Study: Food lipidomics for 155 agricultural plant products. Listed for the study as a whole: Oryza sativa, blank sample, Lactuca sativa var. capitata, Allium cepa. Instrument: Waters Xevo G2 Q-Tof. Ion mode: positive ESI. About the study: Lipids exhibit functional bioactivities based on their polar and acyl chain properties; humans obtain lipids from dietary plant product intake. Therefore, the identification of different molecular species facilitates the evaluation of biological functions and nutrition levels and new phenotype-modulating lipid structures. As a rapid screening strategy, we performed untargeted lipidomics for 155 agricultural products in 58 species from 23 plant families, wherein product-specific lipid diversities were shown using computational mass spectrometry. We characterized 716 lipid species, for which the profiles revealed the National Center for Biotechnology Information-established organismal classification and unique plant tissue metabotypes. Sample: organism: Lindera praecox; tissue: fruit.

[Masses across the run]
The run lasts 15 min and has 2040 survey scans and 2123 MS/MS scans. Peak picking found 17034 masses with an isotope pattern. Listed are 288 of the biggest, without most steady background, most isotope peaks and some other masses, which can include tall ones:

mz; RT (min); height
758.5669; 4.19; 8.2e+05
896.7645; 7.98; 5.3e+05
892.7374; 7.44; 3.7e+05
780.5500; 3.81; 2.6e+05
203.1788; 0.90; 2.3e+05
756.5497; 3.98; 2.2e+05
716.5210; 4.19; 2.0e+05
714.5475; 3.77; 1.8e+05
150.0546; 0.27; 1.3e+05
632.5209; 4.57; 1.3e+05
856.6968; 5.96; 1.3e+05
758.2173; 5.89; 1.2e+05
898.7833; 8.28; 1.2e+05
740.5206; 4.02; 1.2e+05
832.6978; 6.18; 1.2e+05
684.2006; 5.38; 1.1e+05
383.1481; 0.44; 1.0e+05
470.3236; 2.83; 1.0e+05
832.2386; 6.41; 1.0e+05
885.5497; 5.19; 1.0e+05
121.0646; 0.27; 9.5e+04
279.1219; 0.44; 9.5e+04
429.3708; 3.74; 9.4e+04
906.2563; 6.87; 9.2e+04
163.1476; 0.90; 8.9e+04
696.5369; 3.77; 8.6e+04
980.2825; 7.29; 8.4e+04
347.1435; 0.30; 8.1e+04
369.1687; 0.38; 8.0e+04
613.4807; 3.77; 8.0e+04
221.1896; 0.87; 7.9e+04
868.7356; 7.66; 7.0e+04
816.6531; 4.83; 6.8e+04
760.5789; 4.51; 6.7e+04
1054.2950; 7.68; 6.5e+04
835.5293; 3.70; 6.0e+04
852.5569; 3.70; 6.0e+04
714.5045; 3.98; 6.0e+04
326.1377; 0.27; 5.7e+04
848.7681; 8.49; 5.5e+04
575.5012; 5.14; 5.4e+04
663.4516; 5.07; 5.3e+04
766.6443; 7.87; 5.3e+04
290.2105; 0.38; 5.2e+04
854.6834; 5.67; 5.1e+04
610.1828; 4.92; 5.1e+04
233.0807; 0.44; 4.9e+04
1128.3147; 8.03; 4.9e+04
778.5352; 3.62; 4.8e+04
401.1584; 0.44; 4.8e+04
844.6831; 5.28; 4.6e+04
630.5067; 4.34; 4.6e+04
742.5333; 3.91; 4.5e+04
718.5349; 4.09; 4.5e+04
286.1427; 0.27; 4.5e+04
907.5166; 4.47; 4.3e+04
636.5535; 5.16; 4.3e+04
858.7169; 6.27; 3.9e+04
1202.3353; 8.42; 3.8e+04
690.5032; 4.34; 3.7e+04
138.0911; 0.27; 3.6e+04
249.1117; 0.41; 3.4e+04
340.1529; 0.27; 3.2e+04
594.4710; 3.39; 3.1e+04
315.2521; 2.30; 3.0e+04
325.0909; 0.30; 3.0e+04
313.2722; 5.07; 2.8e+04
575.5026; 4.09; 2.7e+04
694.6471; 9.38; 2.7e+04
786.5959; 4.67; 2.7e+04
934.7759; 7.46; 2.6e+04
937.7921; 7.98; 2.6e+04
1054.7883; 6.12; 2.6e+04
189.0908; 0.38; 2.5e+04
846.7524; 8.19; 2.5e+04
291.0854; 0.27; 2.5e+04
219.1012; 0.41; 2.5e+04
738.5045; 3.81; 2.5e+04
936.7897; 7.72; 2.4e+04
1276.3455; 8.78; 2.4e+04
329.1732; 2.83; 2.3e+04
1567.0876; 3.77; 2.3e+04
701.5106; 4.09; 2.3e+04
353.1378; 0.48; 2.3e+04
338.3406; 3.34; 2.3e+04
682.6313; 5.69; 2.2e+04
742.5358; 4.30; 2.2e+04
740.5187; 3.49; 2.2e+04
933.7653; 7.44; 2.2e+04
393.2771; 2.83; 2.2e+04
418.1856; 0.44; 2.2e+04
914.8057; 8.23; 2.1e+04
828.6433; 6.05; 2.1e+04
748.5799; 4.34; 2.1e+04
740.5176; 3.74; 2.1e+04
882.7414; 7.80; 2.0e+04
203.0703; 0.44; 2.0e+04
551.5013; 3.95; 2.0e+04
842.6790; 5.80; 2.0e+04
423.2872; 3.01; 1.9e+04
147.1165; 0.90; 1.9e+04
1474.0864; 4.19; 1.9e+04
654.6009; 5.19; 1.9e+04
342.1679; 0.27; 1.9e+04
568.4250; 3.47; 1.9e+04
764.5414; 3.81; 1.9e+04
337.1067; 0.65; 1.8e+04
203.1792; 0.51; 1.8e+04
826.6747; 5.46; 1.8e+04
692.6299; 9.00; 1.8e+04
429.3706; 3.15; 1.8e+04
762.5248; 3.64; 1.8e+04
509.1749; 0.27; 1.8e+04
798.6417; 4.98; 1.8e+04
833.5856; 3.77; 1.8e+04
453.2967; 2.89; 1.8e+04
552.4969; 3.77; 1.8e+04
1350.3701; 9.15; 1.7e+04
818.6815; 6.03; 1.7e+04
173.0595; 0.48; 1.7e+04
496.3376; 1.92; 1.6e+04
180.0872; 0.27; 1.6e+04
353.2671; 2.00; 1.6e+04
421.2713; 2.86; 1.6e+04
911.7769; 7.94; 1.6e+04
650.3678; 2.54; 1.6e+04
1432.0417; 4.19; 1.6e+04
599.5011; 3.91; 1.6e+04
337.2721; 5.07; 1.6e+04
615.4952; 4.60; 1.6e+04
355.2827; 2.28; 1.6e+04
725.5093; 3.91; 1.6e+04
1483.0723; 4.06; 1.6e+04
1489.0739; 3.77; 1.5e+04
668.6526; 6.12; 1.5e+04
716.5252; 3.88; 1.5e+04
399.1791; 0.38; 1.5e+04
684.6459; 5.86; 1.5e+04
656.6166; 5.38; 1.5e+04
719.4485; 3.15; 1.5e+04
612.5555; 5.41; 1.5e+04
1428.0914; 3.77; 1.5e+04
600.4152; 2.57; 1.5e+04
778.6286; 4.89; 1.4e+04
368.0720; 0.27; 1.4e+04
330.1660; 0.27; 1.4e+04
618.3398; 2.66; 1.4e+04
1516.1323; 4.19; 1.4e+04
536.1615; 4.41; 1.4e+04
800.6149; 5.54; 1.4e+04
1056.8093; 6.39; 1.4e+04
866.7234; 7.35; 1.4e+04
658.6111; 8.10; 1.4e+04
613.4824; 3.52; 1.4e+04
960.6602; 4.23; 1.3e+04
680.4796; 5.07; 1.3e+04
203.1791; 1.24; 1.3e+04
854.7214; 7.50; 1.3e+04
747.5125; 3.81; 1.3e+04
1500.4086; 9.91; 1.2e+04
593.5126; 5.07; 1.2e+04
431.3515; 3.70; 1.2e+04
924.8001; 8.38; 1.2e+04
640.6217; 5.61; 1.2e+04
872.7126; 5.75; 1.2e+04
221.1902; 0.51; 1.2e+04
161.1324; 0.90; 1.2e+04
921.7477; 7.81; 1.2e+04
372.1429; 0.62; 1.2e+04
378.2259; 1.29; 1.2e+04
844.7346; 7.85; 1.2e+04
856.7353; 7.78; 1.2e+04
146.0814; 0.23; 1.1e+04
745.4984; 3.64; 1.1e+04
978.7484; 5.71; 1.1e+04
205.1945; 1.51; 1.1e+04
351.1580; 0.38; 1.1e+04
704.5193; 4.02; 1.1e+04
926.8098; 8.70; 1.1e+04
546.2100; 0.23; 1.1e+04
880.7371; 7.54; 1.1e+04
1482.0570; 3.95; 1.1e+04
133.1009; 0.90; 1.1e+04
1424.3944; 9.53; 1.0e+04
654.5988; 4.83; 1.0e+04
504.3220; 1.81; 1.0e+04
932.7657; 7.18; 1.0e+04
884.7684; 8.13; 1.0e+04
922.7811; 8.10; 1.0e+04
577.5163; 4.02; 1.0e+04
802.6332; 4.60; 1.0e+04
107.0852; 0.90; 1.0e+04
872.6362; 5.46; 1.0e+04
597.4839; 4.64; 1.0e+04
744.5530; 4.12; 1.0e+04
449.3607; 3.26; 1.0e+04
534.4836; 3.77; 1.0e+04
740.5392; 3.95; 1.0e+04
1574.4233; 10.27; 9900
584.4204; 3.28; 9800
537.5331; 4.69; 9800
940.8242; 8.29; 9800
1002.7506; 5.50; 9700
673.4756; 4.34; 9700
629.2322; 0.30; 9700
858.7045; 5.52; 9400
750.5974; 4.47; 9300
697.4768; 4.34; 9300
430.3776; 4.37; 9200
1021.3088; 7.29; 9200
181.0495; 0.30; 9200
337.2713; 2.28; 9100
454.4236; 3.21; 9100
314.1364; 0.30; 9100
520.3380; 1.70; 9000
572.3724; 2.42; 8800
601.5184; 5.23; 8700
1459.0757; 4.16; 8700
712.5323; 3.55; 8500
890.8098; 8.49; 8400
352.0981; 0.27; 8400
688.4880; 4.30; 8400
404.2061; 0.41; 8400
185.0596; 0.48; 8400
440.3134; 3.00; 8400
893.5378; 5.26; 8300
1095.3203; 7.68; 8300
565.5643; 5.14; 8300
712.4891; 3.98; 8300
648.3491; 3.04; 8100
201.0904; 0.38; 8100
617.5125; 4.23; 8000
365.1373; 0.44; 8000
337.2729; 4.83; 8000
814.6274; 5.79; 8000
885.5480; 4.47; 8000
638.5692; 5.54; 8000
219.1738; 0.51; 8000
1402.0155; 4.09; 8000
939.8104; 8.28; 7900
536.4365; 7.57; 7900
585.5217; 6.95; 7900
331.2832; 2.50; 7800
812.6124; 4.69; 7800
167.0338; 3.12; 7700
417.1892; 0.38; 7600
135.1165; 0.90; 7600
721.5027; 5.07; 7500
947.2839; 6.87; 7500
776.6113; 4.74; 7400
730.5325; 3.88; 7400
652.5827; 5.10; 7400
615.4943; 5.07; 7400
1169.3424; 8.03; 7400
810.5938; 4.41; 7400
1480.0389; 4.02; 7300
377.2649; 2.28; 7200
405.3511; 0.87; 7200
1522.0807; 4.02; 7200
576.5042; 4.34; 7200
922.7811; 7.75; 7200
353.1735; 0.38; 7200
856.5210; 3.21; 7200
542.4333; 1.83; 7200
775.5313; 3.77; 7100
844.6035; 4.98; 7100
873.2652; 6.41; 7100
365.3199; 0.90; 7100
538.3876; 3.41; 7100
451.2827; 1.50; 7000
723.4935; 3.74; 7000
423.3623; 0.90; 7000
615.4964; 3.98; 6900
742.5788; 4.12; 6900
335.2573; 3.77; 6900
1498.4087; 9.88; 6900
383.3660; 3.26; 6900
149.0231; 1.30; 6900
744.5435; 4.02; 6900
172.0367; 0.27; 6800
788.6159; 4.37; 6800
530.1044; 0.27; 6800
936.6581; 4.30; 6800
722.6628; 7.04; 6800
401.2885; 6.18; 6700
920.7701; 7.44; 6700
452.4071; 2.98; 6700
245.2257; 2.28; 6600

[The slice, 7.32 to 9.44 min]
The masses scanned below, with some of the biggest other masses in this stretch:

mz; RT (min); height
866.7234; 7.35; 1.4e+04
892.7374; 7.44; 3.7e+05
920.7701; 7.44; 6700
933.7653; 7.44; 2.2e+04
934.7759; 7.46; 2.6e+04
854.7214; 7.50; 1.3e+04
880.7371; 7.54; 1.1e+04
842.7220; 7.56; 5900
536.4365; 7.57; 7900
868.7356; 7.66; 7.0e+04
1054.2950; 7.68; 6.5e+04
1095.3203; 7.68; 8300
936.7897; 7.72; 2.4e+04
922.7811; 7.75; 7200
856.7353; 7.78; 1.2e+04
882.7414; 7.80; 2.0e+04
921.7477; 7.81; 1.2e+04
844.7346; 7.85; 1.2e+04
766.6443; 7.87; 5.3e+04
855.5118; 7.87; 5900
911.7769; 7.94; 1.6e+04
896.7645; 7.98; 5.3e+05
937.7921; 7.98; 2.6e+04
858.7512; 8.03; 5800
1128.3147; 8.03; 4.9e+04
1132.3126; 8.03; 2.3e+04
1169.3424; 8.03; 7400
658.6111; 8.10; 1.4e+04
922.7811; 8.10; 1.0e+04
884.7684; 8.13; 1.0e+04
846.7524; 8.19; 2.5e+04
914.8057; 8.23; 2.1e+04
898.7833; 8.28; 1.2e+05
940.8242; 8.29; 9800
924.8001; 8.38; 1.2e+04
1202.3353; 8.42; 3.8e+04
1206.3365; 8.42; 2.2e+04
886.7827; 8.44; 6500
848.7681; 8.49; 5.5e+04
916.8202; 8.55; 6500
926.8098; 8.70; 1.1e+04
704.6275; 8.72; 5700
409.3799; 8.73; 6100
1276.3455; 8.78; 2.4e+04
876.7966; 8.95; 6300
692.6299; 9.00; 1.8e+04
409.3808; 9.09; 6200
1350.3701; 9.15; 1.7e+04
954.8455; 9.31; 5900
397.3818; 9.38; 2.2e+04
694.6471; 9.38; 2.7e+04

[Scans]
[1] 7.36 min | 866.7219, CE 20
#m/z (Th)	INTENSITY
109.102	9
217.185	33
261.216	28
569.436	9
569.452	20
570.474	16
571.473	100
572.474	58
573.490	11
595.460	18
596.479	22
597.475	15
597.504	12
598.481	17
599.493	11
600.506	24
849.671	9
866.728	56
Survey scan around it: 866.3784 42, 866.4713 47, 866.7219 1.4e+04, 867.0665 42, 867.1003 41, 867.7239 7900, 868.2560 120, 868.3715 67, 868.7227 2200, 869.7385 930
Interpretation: Ion C55H96NO6+, likely [M+NH4]+ of C55H92O6; structure open. (p = 0.93). Class: Glycerolipids.
Peaks: 109.102 C8H13+; 569.452 C37H61O4+; 570.474 C33H64NO6+; 571.473 C37H63O4+; 573.490 C37H65O4+; 597.504 C36H69O6+; 598.481 C38H64NO4+; 866.728 C55H96NO6+ precursor

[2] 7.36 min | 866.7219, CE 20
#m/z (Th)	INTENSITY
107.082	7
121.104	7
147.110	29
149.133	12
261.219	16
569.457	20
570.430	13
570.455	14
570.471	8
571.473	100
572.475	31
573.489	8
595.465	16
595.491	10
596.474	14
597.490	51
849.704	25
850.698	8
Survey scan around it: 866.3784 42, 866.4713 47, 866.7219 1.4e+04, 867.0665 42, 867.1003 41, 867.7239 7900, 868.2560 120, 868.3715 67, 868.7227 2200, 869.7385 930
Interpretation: Level 3: TG 52:7 | C55H92O6 | [M+NH4]+.
Peaks: 149.133 C11H17+; 261.219 C18H29O+; 569.457 C37H61O4+; 570.455 C36H60NO4+; 570.471 C33H64NO6+; 571.473 C37H63O4+; 573.489 C37H65O4+; 595.491 C36H67O6+; 597.490 C39H65O4+; 849.704 C55H93O6+ (NH3 lost); 850.698 C54H92NO6+ (CH4 lost)

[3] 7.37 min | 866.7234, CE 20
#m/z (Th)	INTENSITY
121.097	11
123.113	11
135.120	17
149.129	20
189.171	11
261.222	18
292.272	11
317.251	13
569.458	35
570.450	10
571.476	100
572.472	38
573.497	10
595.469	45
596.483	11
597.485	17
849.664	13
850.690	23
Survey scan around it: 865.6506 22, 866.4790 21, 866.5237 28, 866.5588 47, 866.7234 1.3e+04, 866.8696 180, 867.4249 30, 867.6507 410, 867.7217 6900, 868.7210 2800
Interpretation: Composition C55H96NO6+; not identified further. (p = 0.97). Class: Glycerolipids.
Peaks: 261.222 C18H29O+; 317.251 C21H33O2+; 569.458 C37H61O4+; 570.450 C36H60NO4+; 571.476 C37H63O4+; 572.472 C36H62NO4+; 595.469 C39H63O4+; 596.483 C35H66NO6+; 597.485 C39H65O4+; 850.690 C54H92NO6+ (CH4 lost)

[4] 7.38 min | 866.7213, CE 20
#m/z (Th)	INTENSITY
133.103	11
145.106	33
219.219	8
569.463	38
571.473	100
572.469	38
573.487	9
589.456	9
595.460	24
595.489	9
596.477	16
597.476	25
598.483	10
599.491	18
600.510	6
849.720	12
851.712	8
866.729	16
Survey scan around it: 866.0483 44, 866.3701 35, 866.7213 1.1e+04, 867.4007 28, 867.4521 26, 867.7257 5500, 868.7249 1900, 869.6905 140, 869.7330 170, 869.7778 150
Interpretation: Composition C55H96NO6+; not identified further. (p = 0.94). Class: Glycerolipids.
Peaks: 133.103 C10H13+; 571.473 C37H63O4+; 572.469 C36H62NO4+; 573.487 C37H65O4+; 595.489 C36H67O6+; 598.483 C38H64NO4+; 866.729 C55H96NO6+ precursor

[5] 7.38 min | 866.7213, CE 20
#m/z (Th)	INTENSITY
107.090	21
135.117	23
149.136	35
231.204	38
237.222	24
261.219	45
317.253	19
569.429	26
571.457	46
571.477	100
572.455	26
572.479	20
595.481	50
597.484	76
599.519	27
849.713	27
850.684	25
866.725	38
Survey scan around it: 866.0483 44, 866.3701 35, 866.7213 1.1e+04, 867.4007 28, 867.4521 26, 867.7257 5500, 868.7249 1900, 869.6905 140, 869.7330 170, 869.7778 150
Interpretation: Composition C55H96NO6+; not identified further. (p = 0.93). Class: Glycerolipids.
Peaks: 135.117 C10H15+; 237.222 C16H29O+; 261.219 C18H29O+; 571.477 C37H63O4+; 597.484 C39H65O4+; 599.519 C36H71O6+; 850.684 C54H92NO6+ (CH4 lost); 866.725 C55H96NO6+ precursor

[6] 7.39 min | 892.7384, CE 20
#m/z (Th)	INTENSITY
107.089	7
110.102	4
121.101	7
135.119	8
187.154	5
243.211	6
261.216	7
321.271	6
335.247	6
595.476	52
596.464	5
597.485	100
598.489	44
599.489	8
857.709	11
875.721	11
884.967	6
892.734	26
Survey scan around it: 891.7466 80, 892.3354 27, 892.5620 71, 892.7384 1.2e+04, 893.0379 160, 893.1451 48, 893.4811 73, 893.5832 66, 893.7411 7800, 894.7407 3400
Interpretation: Composition C57H98NO6+; not identified further. (p = 0.99). Class: Glycerolipids.
Peaks: 121.101 C9H13+; 243.211 C18H27+; 595.476 C39H63O4+; 596.464 C38H62NO4+; 597.485 C39H65O4+; 857.709 C57H93O5+ (H2O + NH3 lost); 875.721 C57H95O6+ (NH3 lost); 892.734 C57H98NO6+ precursor

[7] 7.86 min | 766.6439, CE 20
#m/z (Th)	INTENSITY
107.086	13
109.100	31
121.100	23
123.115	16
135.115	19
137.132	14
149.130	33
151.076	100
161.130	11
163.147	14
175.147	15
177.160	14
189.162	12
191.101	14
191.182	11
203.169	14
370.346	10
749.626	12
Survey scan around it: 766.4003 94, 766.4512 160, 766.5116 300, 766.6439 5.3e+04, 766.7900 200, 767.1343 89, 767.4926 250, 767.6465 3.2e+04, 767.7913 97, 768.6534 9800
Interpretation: Ion C53H84NO2+, likely [M+NH4]+ of C53H80O2; structure open. (p = 0.82).
Ranked candidates for C53H80O2 [M+NH4]+: Plastoquinone, CC(C)=CCCC(C)=CCCC(C)=CCCC(C)=CCCC(C)=CCCC(C)=CCCC(C)=CCCC(C)=CCCC(C)=CCC1=CC(=O)C(C)=C(C)C1=O 0.46; CC(C)=CCCC(C)=CCCC(C)=CCCC(C)=CCCC(C)=CCCC=C(C)CCC(C)=CCCC(C)=CCCC(C)=CCC1=CC(=O)C(C)=C(C)C1=O 0.04; none of these 0.50
Peaks: 107.086 C8H11+; 109.100 C8H13+; 121.100 C9H13+; 123.115 C9H15+; 135.115 C10H15+; 137.132 C10H17+; 151.076 C9H11O2+; 163.147 C12H19+; 175.147 C13H19+; 189.162 C14H21+; 370.346 C26H44N+; 749.626 C53H81O2+ (NH3 lost)

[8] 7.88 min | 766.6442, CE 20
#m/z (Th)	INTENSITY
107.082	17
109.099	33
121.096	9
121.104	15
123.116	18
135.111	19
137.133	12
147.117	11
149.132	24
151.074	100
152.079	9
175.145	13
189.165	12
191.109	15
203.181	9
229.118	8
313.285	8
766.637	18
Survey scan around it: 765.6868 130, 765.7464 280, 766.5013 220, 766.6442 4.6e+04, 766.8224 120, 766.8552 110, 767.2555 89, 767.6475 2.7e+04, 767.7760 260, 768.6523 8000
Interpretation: Ion formula probably C53H84NO2+. (p = 0.57).
Peaks: 123.116 C9H15+; 137.133 C10H17+; 147.117 C11H15+; 149.132 C11H17+; 151.074 C9H11O2+; 189.165 C14H21+; 203.181 C15H23+

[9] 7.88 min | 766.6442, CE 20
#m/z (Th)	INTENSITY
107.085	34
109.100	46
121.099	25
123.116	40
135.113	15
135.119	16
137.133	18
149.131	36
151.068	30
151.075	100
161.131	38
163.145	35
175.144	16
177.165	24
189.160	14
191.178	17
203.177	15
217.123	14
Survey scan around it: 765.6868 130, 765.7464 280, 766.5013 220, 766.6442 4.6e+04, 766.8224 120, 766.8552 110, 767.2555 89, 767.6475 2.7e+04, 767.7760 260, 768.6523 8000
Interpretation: Ion C53H84NO2+, likely [M+NH4]+ of C53H80O2; structure open. This scan alone may not settle the call. (p = 0.79).
Ranked candidates for C53H80O2 [M+NH4]+: Plastoquinone, CC(C)=CCCC(C)=CCCC(C)=CCCC(C)=CCCC(C)=CCCC(C)=CCCC(C)=CCCC(C)=CCCC(C)=CCC1=CC(=O)C(C)=C(C)C1=O 0.33; CC(C)=CCCC(C)=CCCC(C)=CCCC(C)=CCCC(C)=CCCC=C(C)CCC(C)=CCCC(C)=CCCC(C)=CCC1=CC(=O)C(C)=C(C)C1=O 0.03; none of these 0.64
Peaks: 107.085 C8H11+; 109.100 C8H13+; 123.116 C9H15+; 137.133 C10H17+; 149.131 C11H17+; 151.075 C9H11O2+; 161.131 C12H17+; 177.165 C13H21+; 191.178 C14H23+; 217.123 C14H17O2+

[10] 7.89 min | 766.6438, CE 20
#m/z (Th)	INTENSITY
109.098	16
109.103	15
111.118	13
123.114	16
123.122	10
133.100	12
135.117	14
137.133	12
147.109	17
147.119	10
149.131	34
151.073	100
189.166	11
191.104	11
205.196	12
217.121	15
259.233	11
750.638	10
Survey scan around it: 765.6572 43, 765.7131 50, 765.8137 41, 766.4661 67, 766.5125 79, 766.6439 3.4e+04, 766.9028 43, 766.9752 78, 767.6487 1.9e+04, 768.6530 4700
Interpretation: Ion formula probably C53H84NO2+. This scan alone may not settle the call. Much of the strong signal is not assigned to this ion.

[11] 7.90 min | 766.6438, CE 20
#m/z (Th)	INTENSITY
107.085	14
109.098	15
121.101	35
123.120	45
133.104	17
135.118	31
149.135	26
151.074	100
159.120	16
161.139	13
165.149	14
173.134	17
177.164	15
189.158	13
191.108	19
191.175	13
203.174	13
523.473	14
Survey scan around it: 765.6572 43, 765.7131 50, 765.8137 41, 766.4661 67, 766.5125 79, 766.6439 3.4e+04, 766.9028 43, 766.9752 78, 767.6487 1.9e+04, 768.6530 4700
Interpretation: [M+NH4]+ of C53H80O2; a weak lead is Plastoquinone, CC(C)=CCCC(C)=CCCC(C)=CCCC(C)=CCCC(C)=CCCC(C)=CCCC(C)=CCCC(C)=CCCC(C)=CCC1=CC(=O)C(C)=C(C)C1=O or something close to it. (p = 0.51). Class: Prenol lipids. This scan alone may not settle the call.
Ranked candidates for C53H80O2 [M+NH4]+: Plastoquinone, CC(C)=CCCC(C)=CCCC(C)=CCCC(C)=CCCC(C)=CCCC(C)=CCCC(C)=CCCC(C)=CCCC(C)=CCC1=CC(=O)C(C)=C(C)C1=O 0.28; CC(C)=CCCC(C)=CCCC(C)=CCCC(C)=CCCC(C)=CCCC=C(C)CCC(C)=CCCC(C)=CCCC(C)=CCC1=CC(=O)C(C)=C(C)C1=O 0.05; CC(C)=CCCC(C)=CCCC(C)=CCCC(C)=CCCC(C)=CCCC(C)=CCCC(C)=CCCC(C)=CCCC(C)=CCCC1=CC(=O)C=C(C)C1=O 0.03; none of these 0.64
Peaks: 107.085 C8H11+; 121.101 C9H13+; 135.118 C10H15+; 151.074 C9H11O2+; 173.134 C13H17+; 177.164 C13H21+; 191.108 C12H15O2+

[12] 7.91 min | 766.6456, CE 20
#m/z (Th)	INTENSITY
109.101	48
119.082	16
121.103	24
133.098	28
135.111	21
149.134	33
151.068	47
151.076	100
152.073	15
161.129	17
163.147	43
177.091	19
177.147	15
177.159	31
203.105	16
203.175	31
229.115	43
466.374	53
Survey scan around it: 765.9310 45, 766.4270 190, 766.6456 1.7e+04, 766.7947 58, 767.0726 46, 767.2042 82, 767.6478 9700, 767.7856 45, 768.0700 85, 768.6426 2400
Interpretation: Ion formula probably C53H84NO2+. This scan alone may not settle the call. Much of the strong signal is not assigned to this ion.

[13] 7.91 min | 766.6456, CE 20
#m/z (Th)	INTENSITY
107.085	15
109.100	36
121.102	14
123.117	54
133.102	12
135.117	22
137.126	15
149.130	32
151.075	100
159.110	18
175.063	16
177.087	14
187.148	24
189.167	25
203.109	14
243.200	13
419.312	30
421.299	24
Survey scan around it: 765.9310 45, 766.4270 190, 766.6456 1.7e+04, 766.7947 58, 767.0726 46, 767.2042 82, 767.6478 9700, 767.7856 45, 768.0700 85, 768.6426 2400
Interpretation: Ion formula probably C53H84NO2+. (p = 0.83). Class: Prenol lipids. This scan alone may not settle the call.
Peaks: 107.085 C8H11+; 109.100 C8H13+; 121.102 C9H13+; 123.117 C9H15+; 133.102 C10H13+; 135.117 C10H15+; 151.075 C9H11O2+; 187.148 C14H19+

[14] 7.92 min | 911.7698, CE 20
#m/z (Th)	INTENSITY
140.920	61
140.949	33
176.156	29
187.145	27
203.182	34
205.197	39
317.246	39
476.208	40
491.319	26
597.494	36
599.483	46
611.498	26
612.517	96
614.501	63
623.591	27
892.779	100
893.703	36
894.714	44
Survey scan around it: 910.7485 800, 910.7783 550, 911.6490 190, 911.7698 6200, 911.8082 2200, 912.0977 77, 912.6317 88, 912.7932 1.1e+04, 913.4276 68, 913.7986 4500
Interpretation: Composition C57H103N2O6+; not identified further. Another ion of the same compound would help confirm this. (p = 0.94).
Peaks: 187.145 C9H19N2O2+; 205.197 C15H25+; 599.483 C37H63N2O4+; 612.517 C36H70NO6+

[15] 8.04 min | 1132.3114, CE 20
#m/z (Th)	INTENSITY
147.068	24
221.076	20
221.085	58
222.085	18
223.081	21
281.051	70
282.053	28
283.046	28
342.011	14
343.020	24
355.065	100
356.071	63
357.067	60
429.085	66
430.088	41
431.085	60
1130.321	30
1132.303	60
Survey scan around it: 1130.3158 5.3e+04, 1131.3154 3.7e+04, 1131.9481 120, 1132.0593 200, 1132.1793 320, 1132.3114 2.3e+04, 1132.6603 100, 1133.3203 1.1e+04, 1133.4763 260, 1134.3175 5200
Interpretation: Reads as siloxane background ion. (p = 0.95)

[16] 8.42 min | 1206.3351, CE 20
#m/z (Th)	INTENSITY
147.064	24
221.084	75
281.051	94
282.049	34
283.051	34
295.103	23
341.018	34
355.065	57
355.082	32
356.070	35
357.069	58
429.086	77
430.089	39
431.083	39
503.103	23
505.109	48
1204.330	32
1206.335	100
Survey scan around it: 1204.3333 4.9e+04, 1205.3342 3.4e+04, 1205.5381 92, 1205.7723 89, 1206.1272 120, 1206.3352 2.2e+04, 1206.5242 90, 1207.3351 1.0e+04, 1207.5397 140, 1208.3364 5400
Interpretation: Reads as siloxane background ion. This scan alone may not settle the call. (p = 0.93)

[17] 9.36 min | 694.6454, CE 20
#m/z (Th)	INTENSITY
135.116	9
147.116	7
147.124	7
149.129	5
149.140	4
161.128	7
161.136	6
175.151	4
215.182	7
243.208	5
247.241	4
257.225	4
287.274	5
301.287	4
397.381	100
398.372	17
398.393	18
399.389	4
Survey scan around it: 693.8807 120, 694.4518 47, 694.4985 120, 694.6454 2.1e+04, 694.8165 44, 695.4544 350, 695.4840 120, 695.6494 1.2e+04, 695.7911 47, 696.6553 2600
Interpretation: Ion C47H84NO2+, likely [M+NH4]+ of C47H80O2; structure open. (p = 0.98). Class: Steroids and steroid derivatives.
Ranked candidates for C47H80O2 [M+NH4]+: SE 29:1/18:2, CCCCCC=CCC=CCCCCCCCC(=O)OC1CCC2(C)C(=CCC3C2CCC2(C)C(C(C)CCC(CC)C(C)C)CCC32)C1 0.22; CCCCCCC=CC=CCCCCCCCC(=O)OC1CCC2(C)C(=CCC3C2CCC2(C)C(C(C)CCC(CC)C(C)C)CCC32)C1 0.10; CC=C(CCC(C)C1CCC2C3CC=C4CC(OC(=O)CCCCCCCC=CCCCCCCCC)CCC4(C)C3CCC12C)C(C)C 0.08; CCCCCCCCCC=CCCCCCCCC(=O)OC1CCC2(C)C(=CCC3C2CCC2(C)C(C(C)C=CC(C)C(C)C)CCC32)C1 0.07; none of these 0.53
Peaks: 135.116 C10H15+; 147.116 C11H15+; 243.208 C18H27+; 257.225 C19H29+; 287.274 C21H35+; 301.287 C22H37+; 397.381 C29H49+

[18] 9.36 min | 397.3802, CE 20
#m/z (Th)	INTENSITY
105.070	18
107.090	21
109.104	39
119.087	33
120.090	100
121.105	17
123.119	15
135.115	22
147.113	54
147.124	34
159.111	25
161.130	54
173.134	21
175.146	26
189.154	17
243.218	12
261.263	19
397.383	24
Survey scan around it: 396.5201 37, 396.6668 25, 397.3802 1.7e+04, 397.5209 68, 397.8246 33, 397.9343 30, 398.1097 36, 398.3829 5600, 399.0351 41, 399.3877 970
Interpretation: Comes out with scan 17, whose fragments include this mass, so it may be a piece broken off in the ion source. From this scan alone: Composition C29H49+; not identified further. May be an in-source fragment. Much of the strong signal is not assigned to this ion.

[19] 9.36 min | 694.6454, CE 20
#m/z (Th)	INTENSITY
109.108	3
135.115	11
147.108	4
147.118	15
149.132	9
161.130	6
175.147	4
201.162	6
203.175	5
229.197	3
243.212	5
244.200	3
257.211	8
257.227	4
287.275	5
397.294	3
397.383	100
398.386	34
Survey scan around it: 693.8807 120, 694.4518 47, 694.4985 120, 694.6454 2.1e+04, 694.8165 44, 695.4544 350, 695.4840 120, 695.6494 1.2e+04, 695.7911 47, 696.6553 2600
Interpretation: [M+NH4]+ of C47H80O2; a weak lead is SE 29:1/18:2, CCCCCC=CCC=CCCCCCCCC(=O)OC1CCC2(C)C(=CCC3C2CCC2(C)C(C(C)CCC(CC)C(C)C)CCC32)C1 or something close to it. (p = 0.50). Class: Steroids and steroid derivatives.
Peaks: 147.118 C11H15+; 149.132 C11H17+; 175.147 C13H19+; 201.162 C15H21+; 243.212 C18H27+; 257.227 C19H29+; 287.275 C21H35+; 397.383 C29H49+

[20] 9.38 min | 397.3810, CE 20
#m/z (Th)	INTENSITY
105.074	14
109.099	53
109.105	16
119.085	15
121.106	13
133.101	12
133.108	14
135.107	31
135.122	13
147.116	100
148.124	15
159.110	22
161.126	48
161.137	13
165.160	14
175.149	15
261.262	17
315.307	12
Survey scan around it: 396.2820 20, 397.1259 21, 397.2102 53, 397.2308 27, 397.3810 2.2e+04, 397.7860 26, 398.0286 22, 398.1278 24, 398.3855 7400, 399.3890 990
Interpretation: Elutes with scan 19, which has this ion among its fragments, so it may be a piece formed before the scan. Without that clue: Ion formula probably C29H49+. May be an in-source fragment. Much of the strong signal is not assigned to this ion.

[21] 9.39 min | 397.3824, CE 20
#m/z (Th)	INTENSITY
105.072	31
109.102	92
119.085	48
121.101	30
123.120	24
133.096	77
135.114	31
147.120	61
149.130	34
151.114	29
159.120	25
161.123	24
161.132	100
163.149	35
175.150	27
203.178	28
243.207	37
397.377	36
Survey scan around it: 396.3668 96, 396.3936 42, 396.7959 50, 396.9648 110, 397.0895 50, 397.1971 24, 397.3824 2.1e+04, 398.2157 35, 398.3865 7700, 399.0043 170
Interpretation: Elutes with scan 19, whose fragments include this mass, so it may be a piece formed before the scan. From this scan alone: Composition C29H49+; not identified further. May be an in-source fragment. Much of the strong signal is not assigned to this ion.

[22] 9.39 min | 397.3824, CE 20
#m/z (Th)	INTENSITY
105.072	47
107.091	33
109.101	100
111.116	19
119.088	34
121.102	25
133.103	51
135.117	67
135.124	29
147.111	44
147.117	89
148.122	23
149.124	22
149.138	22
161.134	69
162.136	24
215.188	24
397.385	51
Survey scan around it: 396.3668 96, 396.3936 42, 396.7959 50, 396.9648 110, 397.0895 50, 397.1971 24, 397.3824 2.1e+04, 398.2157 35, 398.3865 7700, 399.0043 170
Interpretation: Comes out with scan 19, whose fragments include this mass, so it may be a piece formed before the scan. From this scan alone: Composition C29H49+; not identified further. May be an in-source fragment.

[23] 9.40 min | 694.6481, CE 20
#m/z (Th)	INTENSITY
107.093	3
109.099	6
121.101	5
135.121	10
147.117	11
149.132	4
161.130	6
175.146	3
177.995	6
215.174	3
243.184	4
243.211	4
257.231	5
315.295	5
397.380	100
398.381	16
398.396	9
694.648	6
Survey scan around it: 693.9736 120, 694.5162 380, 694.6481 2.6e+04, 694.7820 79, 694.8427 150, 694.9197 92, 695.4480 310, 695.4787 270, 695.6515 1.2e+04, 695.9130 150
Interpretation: [M+NH4]+ of C47H80O2; a weak lead is SE 29:1/18:2, CCCCCC=CCC=CCCCCCCCC(=O)OC1CCC2(C)C(=CCC3C2CCC2(C)C(C(C)CCC(CC)C(C)C)CCC32)C1 or something close to it. (p = 0.54). Class: Steroids and steroid derivatives.
Peaks: 121.101 C9H13+; 147.117 C11H15+; 243.211 C18H27+; 397.380 C29H49+; 398.396 C25H52NO2+; 694.648 C47H84NO2+ precursor

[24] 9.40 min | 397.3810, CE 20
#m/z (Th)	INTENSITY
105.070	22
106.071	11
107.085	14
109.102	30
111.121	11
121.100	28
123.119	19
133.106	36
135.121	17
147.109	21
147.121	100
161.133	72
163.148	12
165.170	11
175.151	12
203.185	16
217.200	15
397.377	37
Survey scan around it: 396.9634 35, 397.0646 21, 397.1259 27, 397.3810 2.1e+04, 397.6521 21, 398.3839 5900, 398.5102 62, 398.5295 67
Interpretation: Appears at about the same time as scan 19, whose fragments include this mass, so it may be a piece broken off in the ion source. Going by this scan only: Composition C29H49+; not identified further. May be an in-source fragment. Much of the strong signal is not assigned to this ion.

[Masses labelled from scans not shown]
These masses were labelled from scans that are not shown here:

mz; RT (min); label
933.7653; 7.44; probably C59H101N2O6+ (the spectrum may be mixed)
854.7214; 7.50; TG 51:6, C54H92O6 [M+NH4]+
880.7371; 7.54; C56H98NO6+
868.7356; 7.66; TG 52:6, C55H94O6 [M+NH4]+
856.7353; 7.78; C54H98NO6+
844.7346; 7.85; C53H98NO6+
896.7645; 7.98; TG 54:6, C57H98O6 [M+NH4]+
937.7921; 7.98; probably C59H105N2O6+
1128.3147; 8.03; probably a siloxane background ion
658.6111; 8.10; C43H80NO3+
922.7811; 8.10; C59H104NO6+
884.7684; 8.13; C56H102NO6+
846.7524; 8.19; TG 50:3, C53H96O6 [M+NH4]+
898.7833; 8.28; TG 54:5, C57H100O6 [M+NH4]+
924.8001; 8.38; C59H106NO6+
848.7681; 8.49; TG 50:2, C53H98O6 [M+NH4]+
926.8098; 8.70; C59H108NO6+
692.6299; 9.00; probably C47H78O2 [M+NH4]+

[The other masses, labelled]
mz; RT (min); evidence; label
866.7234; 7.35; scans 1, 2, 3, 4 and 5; TG 52:7, C55H92O6 [M+NH4]+
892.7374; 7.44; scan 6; C57H98NO6+
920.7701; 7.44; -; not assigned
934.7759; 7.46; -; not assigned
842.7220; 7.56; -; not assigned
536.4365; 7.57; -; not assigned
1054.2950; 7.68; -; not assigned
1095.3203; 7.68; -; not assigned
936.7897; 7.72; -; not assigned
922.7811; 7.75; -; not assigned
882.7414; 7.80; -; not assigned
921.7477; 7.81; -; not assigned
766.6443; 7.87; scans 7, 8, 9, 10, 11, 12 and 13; tentatively Plastoquinone or an isomer, C53H80O2 [M+NH4]+
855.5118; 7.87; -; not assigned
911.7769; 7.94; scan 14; probably C57H103N2O6+
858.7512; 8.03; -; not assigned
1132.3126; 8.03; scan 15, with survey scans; probably an isotope peak of 1131.3145
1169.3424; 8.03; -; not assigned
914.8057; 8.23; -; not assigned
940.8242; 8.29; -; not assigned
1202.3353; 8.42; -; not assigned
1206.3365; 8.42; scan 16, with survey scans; probably an isotope peak of 1204.3372
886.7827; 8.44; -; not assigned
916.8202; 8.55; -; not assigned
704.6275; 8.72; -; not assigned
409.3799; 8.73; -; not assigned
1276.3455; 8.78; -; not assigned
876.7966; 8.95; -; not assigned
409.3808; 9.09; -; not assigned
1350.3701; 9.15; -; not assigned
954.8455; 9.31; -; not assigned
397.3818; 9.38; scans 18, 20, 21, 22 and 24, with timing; C29H49+, probably an in-source fragment of the molecule that gives 694.6471 (tentatively SE 29:1/18:2 or an isomer)
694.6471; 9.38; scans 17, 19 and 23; tentatively SE 29:1/18:2 or an isomer, C47H80O2 [M+NH4]+

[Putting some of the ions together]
- At 9.38 min, 2 masses probably come from one molecule, tentatively SE 29:1/18:2 or an isomer (C47H80O2): 694.6471 [M+NH4]+ and 397.3818 fragment.